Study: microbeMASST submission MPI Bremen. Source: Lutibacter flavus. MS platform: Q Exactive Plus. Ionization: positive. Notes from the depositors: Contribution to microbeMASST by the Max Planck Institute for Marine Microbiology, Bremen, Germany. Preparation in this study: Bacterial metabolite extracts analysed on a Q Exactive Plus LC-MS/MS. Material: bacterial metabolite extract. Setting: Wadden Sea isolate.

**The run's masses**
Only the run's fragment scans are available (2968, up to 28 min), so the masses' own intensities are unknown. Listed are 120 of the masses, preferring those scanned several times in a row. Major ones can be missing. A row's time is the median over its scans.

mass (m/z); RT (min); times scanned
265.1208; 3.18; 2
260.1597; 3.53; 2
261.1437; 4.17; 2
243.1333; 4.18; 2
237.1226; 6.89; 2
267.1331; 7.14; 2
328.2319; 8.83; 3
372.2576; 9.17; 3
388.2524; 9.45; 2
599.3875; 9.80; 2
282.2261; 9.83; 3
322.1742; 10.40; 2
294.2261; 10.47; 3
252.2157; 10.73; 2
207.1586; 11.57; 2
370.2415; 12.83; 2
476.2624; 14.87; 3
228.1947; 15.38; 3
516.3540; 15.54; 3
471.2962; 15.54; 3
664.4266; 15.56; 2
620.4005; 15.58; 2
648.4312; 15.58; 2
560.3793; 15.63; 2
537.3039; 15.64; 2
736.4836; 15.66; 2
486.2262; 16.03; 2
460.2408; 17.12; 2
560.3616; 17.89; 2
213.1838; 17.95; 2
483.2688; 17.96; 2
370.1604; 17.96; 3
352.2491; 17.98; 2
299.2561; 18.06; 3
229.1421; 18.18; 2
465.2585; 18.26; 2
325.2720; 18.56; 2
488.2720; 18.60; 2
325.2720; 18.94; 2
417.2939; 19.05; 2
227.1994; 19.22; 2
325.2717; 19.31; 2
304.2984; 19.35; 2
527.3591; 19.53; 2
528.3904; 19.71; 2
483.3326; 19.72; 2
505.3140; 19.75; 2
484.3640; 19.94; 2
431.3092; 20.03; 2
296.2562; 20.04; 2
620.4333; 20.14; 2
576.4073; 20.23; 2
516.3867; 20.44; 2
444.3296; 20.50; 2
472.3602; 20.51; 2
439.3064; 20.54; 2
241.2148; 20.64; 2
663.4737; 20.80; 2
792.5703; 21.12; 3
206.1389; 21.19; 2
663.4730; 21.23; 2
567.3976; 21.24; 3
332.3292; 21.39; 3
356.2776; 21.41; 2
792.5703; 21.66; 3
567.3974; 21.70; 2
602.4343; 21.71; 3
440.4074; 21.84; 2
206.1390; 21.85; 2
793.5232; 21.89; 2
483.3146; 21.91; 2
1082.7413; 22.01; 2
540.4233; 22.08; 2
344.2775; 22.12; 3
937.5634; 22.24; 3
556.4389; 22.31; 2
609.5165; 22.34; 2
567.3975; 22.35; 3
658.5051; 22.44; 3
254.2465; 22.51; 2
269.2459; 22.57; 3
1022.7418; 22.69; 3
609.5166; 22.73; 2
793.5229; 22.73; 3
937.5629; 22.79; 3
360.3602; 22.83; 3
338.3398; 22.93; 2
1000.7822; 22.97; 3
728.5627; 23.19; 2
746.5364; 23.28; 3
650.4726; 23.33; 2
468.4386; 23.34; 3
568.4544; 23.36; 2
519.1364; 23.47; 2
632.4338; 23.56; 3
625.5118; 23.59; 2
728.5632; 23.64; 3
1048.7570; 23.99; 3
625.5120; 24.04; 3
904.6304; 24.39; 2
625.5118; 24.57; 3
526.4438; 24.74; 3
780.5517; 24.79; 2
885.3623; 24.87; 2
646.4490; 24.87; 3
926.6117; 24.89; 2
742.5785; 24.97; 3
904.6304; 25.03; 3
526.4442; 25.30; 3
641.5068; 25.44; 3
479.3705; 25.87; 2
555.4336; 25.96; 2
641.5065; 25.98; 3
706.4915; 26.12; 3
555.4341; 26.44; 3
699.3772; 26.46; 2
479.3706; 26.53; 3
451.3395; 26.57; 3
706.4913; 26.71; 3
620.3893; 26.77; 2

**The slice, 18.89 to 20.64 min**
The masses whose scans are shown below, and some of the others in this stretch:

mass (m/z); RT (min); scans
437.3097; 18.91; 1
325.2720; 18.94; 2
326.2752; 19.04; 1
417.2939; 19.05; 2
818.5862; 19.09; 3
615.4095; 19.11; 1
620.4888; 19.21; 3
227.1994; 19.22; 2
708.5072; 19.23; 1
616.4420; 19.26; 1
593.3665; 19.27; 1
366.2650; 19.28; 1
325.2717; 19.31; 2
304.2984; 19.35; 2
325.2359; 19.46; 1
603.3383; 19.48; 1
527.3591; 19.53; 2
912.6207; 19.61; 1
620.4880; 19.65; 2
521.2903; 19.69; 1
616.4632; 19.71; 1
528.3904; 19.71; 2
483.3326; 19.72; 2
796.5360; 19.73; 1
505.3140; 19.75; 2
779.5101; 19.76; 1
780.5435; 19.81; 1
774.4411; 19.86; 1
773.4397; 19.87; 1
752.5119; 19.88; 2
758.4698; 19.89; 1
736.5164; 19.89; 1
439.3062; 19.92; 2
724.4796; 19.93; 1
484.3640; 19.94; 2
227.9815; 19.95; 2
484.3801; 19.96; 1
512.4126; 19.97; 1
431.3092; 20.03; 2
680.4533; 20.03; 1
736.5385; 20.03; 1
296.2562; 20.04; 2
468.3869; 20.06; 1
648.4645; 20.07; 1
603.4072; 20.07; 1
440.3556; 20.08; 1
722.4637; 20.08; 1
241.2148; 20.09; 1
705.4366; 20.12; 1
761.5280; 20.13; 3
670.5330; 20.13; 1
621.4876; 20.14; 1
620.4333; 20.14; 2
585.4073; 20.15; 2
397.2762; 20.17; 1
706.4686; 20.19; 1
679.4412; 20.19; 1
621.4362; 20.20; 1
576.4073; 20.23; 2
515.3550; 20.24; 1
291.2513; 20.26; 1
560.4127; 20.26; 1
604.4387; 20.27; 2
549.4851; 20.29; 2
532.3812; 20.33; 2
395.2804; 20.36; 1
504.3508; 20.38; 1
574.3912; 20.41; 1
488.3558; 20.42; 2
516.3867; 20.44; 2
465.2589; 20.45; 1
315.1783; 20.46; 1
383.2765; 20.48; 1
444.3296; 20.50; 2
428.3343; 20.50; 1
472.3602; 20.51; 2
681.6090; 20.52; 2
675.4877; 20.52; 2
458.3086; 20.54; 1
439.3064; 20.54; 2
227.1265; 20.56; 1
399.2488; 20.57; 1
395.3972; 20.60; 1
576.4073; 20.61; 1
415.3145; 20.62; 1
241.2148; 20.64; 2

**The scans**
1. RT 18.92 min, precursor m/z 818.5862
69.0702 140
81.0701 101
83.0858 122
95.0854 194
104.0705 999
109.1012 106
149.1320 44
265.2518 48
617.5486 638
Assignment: Fragments with one fitting formula: 109.1012 C8H13+, 104.0705 C4H10NO2+, 95.0854 C7H11+, 83.0858 C6H11+, 69.0702 C5H9+.

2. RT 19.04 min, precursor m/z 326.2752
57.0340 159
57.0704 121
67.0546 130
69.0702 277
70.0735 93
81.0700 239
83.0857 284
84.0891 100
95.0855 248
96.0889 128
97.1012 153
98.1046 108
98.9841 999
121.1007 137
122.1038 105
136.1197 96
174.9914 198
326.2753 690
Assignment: Composition C20H37O3+; not identified further. The selected precursor is its M+1 isotope peak. Estimated probability 0.92.

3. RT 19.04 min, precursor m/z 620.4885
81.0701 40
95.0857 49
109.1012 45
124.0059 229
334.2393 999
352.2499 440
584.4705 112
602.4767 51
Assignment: [M+H]+ of C34H69NO6S; a weak lead is Sulfobacin A, CC(C)CCCCCCCCCCCC(O)CC(=O)NC(CS(=O)(=O)O)C(O)CCCCCCCCCCCC(C)C or something close to it. Estimated probability 0.55. Class: Fatty Acyls.

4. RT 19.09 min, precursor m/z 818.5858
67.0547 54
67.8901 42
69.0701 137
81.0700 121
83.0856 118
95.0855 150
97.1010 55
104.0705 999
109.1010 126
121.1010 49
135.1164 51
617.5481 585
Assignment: Fragments with one fitting formula: 109.1010 C8H13+, 104.0705 C4H10NO2+, 95.0855 C7H11+, 81.0700 C6H9+, 69.0701 C5H9+.

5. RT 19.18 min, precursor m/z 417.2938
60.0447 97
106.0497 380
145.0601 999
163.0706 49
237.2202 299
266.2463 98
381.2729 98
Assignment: C21H41N2O6+; most likely C21H40N2O6 as [M+H]+. No structure assigned. Estimated probability 0.94.
Candidates for C21H40N2O6 [M+H]+, with the chance of each: CCCCCCCCCCCCCC(O)CC(=O)NCC(=O)NC(CO)C(=O)O (in silico), p=0.15; CC(C)CCCCCCCCCCC(O)CC(=O)NCC(=O)NC(CO)C(=O)O (in silico), p=0.06; something else, p=0.79

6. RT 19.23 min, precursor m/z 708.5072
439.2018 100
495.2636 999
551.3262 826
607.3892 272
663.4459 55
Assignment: Candidate ion formulas, none certain: C44H71NO4P+ 0.15.

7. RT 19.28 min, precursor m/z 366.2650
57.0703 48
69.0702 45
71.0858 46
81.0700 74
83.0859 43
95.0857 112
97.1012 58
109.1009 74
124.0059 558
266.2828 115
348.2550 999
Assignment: C18H40NO4S+; most likely C18H39NO4S as [M+H]+. No structure assigned. Estimated probability 0.98.
Candidates for C18H39NO4S [M+H]+, with the chance of each: 2-amino-3-hydroxy-octadecane-1-sulfonate, CCCCCCCCCCCCCCCC(O)C(N)CS(=O)(=O)O, p=0.49; something else, p=0.51

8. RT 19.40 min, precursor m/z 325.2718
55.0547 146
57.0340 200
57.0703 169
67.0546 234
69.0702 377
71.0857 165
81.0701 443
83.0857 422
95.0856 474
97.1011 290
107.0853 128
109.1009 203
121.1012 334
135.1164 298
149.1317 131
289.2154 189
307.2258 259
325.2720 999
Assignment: C20H37O3+; most likely C20H38O4 as [M+H-H2O]+. No structure assigned. Estimated probability 0.89. Class: Glycerolipids.

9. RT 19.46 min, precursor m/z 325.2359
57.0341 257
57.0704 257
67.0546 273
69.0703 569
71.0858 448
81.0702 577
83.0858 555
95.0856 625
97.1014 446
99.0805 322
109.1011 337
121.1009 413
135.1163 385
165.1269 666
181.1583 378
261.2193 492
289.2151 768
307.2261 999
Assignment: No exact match. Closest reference: 8-hydroxy-8-(3-octyloxiran-2-yl)octanoic acid, CCCCCCCCC1OC1C(O)CCCCCCC(=O)O ([M+H-H2O]+ 297.2424), shifted by +27.9949 (+CO). 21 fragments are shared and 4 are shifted. That gives C19H33O4+. The formula is firmer than the structure.

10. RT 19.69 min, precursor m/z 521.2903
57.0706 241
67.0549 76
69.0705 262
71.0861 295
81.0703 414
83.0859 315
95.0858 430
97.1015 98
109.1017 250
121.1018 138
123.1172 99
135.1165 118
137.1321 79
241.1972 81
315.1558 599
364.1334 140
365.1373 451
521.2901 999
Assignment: Fragments with one fitting formula: 135.1165 C10H15+, 123.1172 C9H15+, 95.0858 C7H11+, 83.0859 C6H11+, 81.0703 C6H9+.

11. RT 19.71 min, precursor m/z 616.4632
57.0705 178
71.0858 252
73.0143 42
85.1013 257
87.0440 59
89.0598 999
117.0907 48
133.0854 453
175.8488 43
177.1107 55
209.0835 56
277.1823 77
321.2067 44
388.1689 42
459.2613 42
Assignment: C30H66NO11+; most likely C30H62O11 as [M+NH4]+. No structure assigned. Estimated probability 0.95.
Candidates for C30H62O11 [M+NH4]+, with the chance of each: CCCCCCCCCCOCCOCCOCCOCCOCCOCCOCCOCCOCCOCCO, p=0.46; something else, p=0.54

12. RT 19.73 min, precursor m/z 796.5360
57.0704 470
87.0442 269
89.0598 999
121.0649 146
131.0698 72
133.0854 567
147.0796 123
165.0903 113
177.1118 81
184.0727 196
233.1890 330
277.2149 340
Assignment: C40H78NO14+; most likely C40H74O14 as [M+NH4]+. No structure assigned. Estimated probability 0.96.
Candidates for C40H74O14 [M+NH4]+, with the chance of each: Triton X-100.13, CC(C)(C)CC(C)(C)c1ccc(OCCOCCOCCOCCOCCOCCOCCOCCOCCOCCOCCOCCOCCO)cc1, p=0.48; CCCCCCCCc1ccc(OCCOCCOCCOCCOCCOCCOCCOCCOCCOCCOCCOCCOCCO)cc1, p=0.15; something else, p=0.37

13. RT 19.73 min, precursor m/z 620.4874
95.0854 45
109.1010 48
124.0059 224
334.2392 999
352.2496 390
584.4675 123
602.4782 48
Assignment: [M+H]+ of C34H69NO6S; a weak lead is Sulfobacin A, CC(C)CCCCCCCCCCCC(O)CC(=O)NC(CS(=O)(=O)O)C(O)CCCCCCCCCCCC(C)C or something close to it. Estimated probability 0.55.

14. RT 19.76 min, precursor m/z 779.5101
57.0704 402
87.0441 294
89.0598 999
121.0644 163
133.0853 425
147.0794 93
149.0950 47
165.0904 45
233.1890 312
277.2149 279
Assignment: Elutes with scan 12, and the two masses fit one molecule, C40H74O14, as [M+NH4]+ there and [M+H]+ here. Tentatively Triton X-100.13, CC(C)(C)CC(C)(C)c1ccc(OCCOCCOCCOCCOCCOCCOCCOCCOCCOCCOCCOCCOCCO)cc1 (C40H74O14, [M+H]+). Estimated probability 0.54. Class: Benzene and substituted derivatives.
Candidates for C40H74O14 [M+H]+, with the chance of each: Triton X-100.13, CC(C)(C)CC(C)(C)c1ccc(OCCOCCOCCOCCOCCOCCOCCOCCOCCOCCOCCOCCOCCO)cc1, p=0.54; CCCCCCCCc1ccc(OCCOCCOCCOCCOCCOCCOCCOCCOCCOCCOCCOCCOCCO)cc1, p=0.05; something else, p=0.41

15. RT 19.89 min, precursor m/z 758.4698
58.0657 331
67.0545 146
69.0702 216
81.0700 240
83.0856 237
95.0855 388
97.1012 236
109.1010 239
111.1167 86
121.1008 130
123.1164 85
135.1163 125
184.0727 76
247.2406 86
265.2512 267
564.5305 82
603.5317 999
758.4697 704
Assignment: Candidate ion formulas, none certain: C41H70NNaO8P+ 0.32. Fragments with one fitting formula: 109.1010 C8H13+, 95.0855 C7H11+, 83.0856 C6H11+, 81.0700 C6H9+, 58.0657 C3H8N+.

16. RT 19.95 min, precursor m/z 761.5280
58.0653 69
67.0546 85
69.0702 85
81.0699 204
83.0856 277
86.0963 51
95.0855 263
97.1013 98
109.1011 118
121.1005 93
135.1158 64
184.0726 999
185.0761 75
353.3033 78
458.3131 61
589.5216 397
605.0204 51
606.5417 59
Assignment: Fragments with one fitting formula: 109.1011 C8H13+, 97.1013 C7H13+, 95.0855 C7H11+, 83.0856 C6H11+, 81.0699 C6H9+.

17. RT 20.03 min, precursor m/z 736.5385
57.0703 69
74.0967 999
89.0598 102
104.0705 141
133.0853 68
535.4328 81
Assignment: Fragments with one fitting formula: 104.0705 C4H10NO2+, 89.0598 C4H9O2+, 74.0967 C4H12N+, 57.0703 C4H9+.

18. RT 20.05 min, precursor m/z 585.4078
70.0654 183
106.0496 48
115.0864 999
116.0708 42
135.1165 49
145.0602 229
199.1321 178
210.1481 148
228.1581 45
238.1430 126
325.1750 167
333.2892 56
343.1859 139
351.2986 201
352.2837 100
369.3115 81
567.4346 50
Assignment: Ion formula probably C31H57N2O8+. Estimated probability 0.59.

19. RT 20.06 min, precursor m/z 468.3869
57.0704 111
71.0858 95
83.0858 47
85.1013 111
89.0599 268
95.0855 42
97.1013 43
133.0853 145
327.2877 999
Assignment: Ion formula probably C24H54NO7+. Much of the strong signal is not assigned to this ion.

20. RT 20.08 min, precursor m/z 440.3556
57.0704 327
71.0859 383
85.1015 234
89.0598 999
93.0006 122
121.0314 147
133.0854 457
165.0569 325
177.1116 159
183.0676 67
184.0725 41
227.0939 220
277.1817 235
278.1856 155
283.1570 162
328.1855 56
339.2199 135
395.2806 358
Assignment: [M+NH4]+ of C22H46O7; a weak lead is CCCCCCCCCCOCCOCCOCCOCCOCCOCCO or something close to it. Estimated probability 0.52.
Candidates for C22H46O7 [M+NH4]+, with the chance of each: CCCCCCCCCCOCCOCCOCCOCCOCCOCCO, p=0.40; something else, p=0.60

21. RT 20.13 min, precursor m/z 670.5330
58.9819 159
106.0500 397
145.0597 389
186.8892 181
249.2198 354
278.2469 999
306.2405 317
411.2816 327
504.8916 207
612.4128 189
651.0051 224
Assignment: C37H72N3O7+; most likely C37H68N2O7 as [M+NH4]+. No structure assigned. This scan alone may not settle the call. Estimated probability 0.89.

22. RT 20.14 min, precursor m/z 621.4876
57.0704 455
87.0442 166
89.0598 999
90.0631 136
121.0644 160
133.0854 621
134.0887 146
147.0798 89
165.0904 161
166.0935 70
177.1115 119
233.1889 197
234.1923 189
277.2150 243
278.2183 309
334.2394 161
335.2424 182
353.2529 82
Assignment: Fragments with one fitting formula: 133.0854 C6H13O3+, 121.0644 C8H9O+, 89.0598 C4H9O2+, 87.0442 C4H7O2+, 57.0704 C4H9+.

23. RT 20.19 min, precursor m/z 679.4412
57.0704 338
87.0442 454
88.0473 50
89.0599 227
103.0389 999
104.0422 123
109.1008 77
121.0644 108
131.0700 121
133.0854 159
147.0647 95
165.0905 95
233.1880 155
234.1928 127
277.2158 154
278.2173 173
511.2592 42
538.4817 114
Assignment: C34H64NO12+; most likely C34H60O12 as [M+NH4]+. No structure assigned. The selected precursor is its M+1 isotope peak. Estimated probability 0.78.

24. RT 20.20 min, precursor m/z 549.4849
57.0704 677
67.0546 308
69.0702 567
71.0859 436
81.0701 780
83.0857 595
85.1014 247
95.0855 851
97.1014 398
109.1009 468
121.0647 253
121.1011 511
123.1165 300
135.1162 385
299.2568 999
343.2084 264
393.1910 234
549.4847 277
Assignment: Composition C35H65O4+; not identified further. This scan alone may not settle the call. Estimated probability 0.95.

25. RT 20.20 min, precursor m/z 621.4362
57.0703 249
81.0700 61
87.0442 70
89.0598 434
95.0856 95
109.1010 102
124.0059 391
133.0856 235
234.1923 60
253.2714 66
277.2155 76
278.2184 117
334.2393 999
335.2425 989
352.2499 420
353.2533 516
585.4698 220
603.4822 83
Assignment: C32H62NO10+; most likely C32H58O10 as [M+NH4]+. No structure assigned. The selected precursor is its M+1 isotope peak. Estimated probability 0.90.

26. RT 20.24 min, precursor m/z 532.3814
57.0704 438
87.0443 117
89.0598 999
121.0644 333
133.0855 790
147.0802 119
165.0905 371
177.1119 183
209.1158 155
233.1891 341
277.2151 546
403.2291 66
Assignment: Likely CC(C)(C)CC(C)(C)c1ccc(OCCOCCOCCOCCOCCOCCOCCO)cc1 (C28H50O8, [M+NH4]+). Estimated probability 0.78.
Candidates for C28H50O8 [M+NH4]+, with the chance of each: CC(C)(C)CC(C)(C)c1ccc(OCCOCCOCCOCCOCCOCCOCCO)cc1, p=0.78; something else, p=0.22

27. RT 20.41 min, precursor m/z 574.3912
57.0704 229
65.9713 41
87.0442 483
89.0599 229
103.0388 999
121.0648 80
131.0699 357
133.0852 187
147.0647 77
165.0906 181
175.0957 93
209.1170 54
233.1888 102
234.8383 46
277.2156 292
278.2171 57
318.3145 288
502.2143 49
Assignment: Composition C30H56NO9+; not identified further. Estimated probability 0.98.

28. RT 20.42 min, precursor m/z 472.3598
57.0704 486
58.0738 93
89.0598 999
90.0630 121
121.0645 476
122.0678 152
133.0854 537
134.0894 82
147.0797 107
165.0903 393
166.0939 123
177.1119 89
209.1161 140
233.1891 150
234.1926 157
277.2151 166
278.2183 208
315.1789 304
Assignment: C26H50NO6+; most likely C26H46O6 as [M+NH4]+. No structure assigned. Estimated probability 0.99.
Candidates for C26H46O6 [M+NH4]+, with the chance of each: CCOCCOCCOCCOCCOCCOc1ccc(C(C)(C)CC(C)(C)C)cc1, p=0.50; something else, p=0.50

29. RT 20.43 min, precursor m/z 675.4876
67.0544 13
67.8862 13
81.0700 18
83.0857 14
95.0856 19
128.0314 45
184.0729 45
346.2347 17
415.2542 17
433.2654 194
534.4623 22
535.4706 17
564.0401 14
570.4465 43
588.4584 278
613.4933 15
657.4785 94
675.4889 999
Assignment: Composition C37H68N2NaO7+; not identified further. Estimated probability 1.00.

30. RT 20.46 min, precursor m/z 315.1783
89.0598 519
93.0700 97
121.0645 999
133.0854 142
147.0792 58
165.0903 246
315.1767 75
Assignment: Composition C16H27O6+; not identified further. Possibly formed in the source. Estimated probability 1.00.

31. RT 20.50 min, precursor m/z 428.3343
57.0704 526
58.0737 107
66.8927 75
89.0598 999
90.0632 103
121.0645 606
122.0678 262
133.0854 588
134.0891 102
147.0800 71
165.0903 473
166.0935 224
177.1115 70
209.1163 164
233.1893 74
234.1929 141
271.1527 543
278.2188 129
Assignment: C24H46NO5+; most likely C24H42O5 as [M+NH4]+. No structure assigned. Estimated probability 0.99.
Candidates for C24H42O5 [M+NH4]+, with the chance of each: CCOCCOCCOCCOCCOc1ccc(C(C)(C)CC(C)(C)C)cc1, p=0.16; something else, p=0.84

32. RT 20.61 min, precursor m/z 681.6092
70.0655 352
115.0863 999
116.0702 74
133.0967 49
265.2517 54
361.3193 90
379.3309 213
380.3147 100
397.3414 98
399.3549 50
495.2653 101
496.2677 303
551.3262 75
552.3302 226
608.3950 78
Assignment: C41H81N2O5+; most likely C41H80N2O5 as [M+H]+. No structure assigned. Estimated probability 1.00. Class: Carboxylic acids and derivatives.
Candidates for C41H80N2O5 [M+H]+, with the chance of each: CCCCCCCCCCCCCCCCCC(=O)OC(CCCCCCCCCCCCCCC)CC(=O)NC(CCCN)C(=O)O, p=0.43; CCCCCCCCCCCCCCCCCC(=O)OC(CCCCCCCCC)CCCCCCCC(=O)NC(CCCN)C(=O)O, p=0.06; something else, p=0.51

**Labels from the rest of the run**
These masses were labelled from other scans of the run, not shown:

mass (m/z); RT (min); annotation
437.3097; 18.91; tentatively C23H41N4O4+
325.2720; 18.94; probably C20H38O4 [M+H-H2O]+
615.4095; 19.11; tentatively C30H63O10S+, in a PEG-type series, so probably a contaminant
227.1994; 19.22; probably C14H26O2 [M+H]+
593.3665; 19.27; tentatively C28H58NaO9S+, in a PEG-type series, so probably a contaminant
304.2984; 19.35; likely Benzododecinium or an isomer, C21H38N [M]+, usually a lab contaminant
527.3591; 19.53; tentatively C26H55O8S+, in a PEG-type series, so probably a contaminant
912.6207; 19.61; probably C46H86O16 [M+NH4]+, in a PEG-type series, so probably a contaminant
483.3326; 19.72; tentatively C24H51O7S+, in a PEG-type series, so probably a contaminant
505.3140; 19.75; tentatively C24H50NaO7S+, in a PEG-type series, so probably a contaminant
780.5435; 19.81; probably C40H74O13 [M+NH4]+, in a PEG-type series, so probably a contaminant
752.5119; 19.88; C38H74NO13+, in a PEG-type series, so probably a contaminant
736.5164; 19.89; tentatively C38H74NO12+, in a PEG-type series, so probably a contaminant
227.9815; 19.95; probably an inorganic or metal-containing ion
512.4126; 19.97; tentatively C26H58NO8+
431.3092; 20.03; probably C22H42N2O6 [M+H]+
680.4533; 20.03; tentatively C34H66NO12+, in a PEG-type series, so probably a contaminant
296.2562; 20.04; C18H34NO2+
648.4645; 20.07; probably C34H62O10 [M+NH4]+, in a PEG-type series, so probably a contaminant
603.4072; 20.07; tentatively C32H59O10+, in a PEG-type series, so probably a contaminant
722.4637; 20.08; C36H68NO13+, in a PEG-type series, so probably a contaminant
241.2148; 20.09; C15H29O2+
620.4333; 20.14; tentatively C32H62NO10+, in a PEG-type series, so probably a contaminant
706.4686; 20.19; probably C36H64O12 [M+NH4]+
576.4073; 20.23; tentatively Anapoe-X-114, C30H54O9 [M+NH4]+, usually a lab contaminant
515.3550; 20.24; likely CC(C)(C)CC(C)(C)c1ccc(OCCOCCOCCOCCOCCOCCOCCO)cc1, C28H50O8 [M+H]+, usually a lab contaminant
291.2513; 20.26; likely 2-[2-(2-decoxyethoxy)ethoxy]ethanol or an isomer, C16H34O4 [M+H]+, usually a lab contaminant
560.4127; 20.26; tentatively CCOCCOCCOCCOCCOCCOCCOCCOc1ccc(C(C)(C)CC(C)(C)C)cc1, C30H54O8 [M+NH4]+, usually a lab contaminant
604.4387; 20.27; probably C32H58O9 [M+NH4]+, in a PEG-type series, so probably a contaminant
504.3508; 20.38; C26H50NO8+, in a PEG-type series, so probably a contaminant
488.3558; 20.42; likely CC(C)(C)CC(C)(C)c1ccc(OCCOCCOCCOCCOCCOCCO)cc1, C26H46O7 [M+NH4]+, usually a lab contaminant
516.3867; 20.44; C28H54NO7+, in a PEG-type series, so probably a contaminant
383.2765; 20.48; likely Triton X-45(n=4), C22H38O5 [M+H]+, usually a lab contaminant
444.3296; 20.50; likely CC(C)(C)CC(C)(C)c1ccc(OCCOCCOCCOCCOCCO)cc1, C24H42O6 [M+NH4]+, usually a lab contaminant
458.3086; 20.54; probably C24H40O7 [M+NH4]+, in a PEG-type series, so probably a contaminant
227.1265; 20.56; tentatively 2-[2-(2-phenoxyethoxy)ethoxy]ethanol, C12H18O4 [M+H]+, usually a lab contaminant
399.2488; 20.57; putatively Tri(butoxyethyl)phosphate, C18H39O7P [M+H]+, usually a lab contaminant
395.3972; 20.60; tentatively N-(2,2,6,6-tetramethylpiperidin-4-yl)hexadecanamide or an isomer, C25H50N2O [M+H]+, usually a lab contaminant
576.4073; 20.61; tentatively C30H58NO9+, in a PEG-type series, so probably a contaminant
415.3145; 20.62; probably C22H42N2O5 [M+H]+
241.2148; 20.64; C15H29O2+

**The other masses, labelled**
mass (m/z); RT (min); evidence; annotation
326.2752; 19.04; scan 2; perhaps an isotope peak of C20H37O3+
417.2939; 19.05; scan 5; probably C21H40N2O6 [M+H]+
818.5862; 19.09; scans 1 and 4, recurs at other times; unknown (perhaps background, or a peak's tail)
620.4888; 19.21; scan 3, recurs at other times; tentatively Sulfobacin A or an isomer, C34H69NO6S [M+H]+ (perhaps background, or a peak's tail)
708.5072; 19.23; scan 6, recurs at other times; unknown (perhaps background, or a peak's tail)
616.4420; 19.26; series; probably an ethoxylated polymer, in a series 44.026 Da apart in neutral mass
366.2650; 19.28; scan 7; probably C18H39NO4S [M+H]+
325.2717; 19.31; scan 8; probably C20H38O4 [M+H-H2O]+
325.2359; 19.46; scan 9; C19H33O4+
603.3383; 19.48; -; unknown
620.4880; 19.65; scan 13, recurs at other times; tentatively Sulfobacin A or an isomer, C34H69NO6S [M+H]+ (perhaps background, or a peak's tail)
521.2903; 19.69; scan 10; unknown
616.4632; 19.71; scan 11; probably C30H62O11 [M+NH4]+
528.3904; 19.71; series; probably an ethoxylated polymer, in a series 44.026 Da apart in neutral mass
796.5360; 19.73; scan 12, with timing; probably [M+NH4]+ of the molecule that gives 779.5101 (tentatively Triton X-100.13), usually a lab contaminant
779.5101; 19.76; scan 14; tentatively Triton X-100.13, C40H74O14 [M+H]+, usually a lab contaminant
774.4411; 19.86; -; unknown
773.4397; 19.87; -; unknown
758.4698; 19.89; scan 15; unknown
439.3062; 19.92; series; probably an ethoxylated polymer, in a series 44.026 Da apart in neutral mass
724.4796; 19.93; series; probably an ethoxylated polymer, in a series 44.026 Da apart in neutral mass
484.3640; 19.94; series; probably an ethoxylated polymer, in a series 44.026 Da apart in neutral mass
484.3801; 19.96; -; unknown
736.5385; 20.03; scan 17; unknown
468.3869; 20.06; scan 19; tentatively C24H54NO7+ (the spectrum may be mixed)
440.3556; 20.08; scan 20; tentatively CCCCCCCCCCOCCOCCOCCOCCOCCOCCO or an isomer, C22H46O7 [M+NH4]+, usually a lab contaminant
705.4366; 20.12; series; probably an ethoxylated polymer, in a series 44.026 Da apart in neutral mass
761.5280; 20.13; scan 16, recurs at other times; unknown (perhaps background, or a peak's tail)
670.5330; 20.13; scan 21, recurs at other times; probably C37H68N2O7 [M+NH4]+ (perhaps background, or a peak's tail)
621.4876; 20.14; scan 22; unknown
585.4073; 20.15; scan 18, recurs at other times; tentatively C31H57N2O8+ (perhaps background, or a peak's tail)
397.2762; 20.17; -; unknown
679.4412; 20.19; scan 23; perhaps an isotope peak of C34H64NO12+
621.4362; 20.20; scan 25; perhaps an isotope peak of C32H62NO10+
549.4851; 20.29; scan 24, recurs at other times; probably C35H65O4+ (perhaps background, or a peak's tail)
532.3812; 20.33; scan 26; likely CC(C)(C)CC(C)(C)c1ccc(OCCOCCOCCOCCOCCOCCOCCO)cc1, C28H50O8 [M+NH4]+, usually a lab contaminant
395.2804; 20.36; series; probably an ethoxylated polymer, in a series 44.026 Da apart in neutral mass
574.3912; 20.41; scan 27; C30H56NO9+
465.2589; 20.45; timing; probably [M+K]+ of the molecule that gives 444.3296 (likely CC(C)(C)CC(C)(C)c1ccc(OCCOCCOCCOCCOCCO)cc1), usually a lab contaminant
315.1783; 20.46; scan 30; C16H27O6+
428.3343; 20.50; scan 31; probably C24H42O5 [M+NH4]+, in a PEG-type series, so probably a contaminant
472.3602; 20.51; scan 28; probably C26H46O6 [M+NH4]+, in a PEG-type series, so probably a contaminant
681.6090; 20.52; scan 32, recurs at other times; probably C41H80N2O5 [M+H]+ (perhaps background, or a peak's tail)
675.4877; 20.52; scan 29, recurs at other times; C37H68N2NaO7+ (perhaps background, or a peak's tail)
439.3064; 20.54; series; probably an ethoxylated polymer, in a series 44.026 Da apart in neutral mass

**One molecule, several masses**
- At 19.76 min, 2 masses probably come from one molecule, tentatively Triton X-100.13 (C40H74O14), usually a lab contaminant: 779.5101 [M+H]+ and 796.5360 [M+NH4]+.
- At 20.50 min, 2 masses probably come from one molecule, likely CC(C)(C)CC(C)(C)c1ccc(OCCOCCOCCOCCOCCO)cc1 (C24H42O6), usually a lab contaminant: 444.3296 [M+NH4]+ and 465.2589 [M+K]+.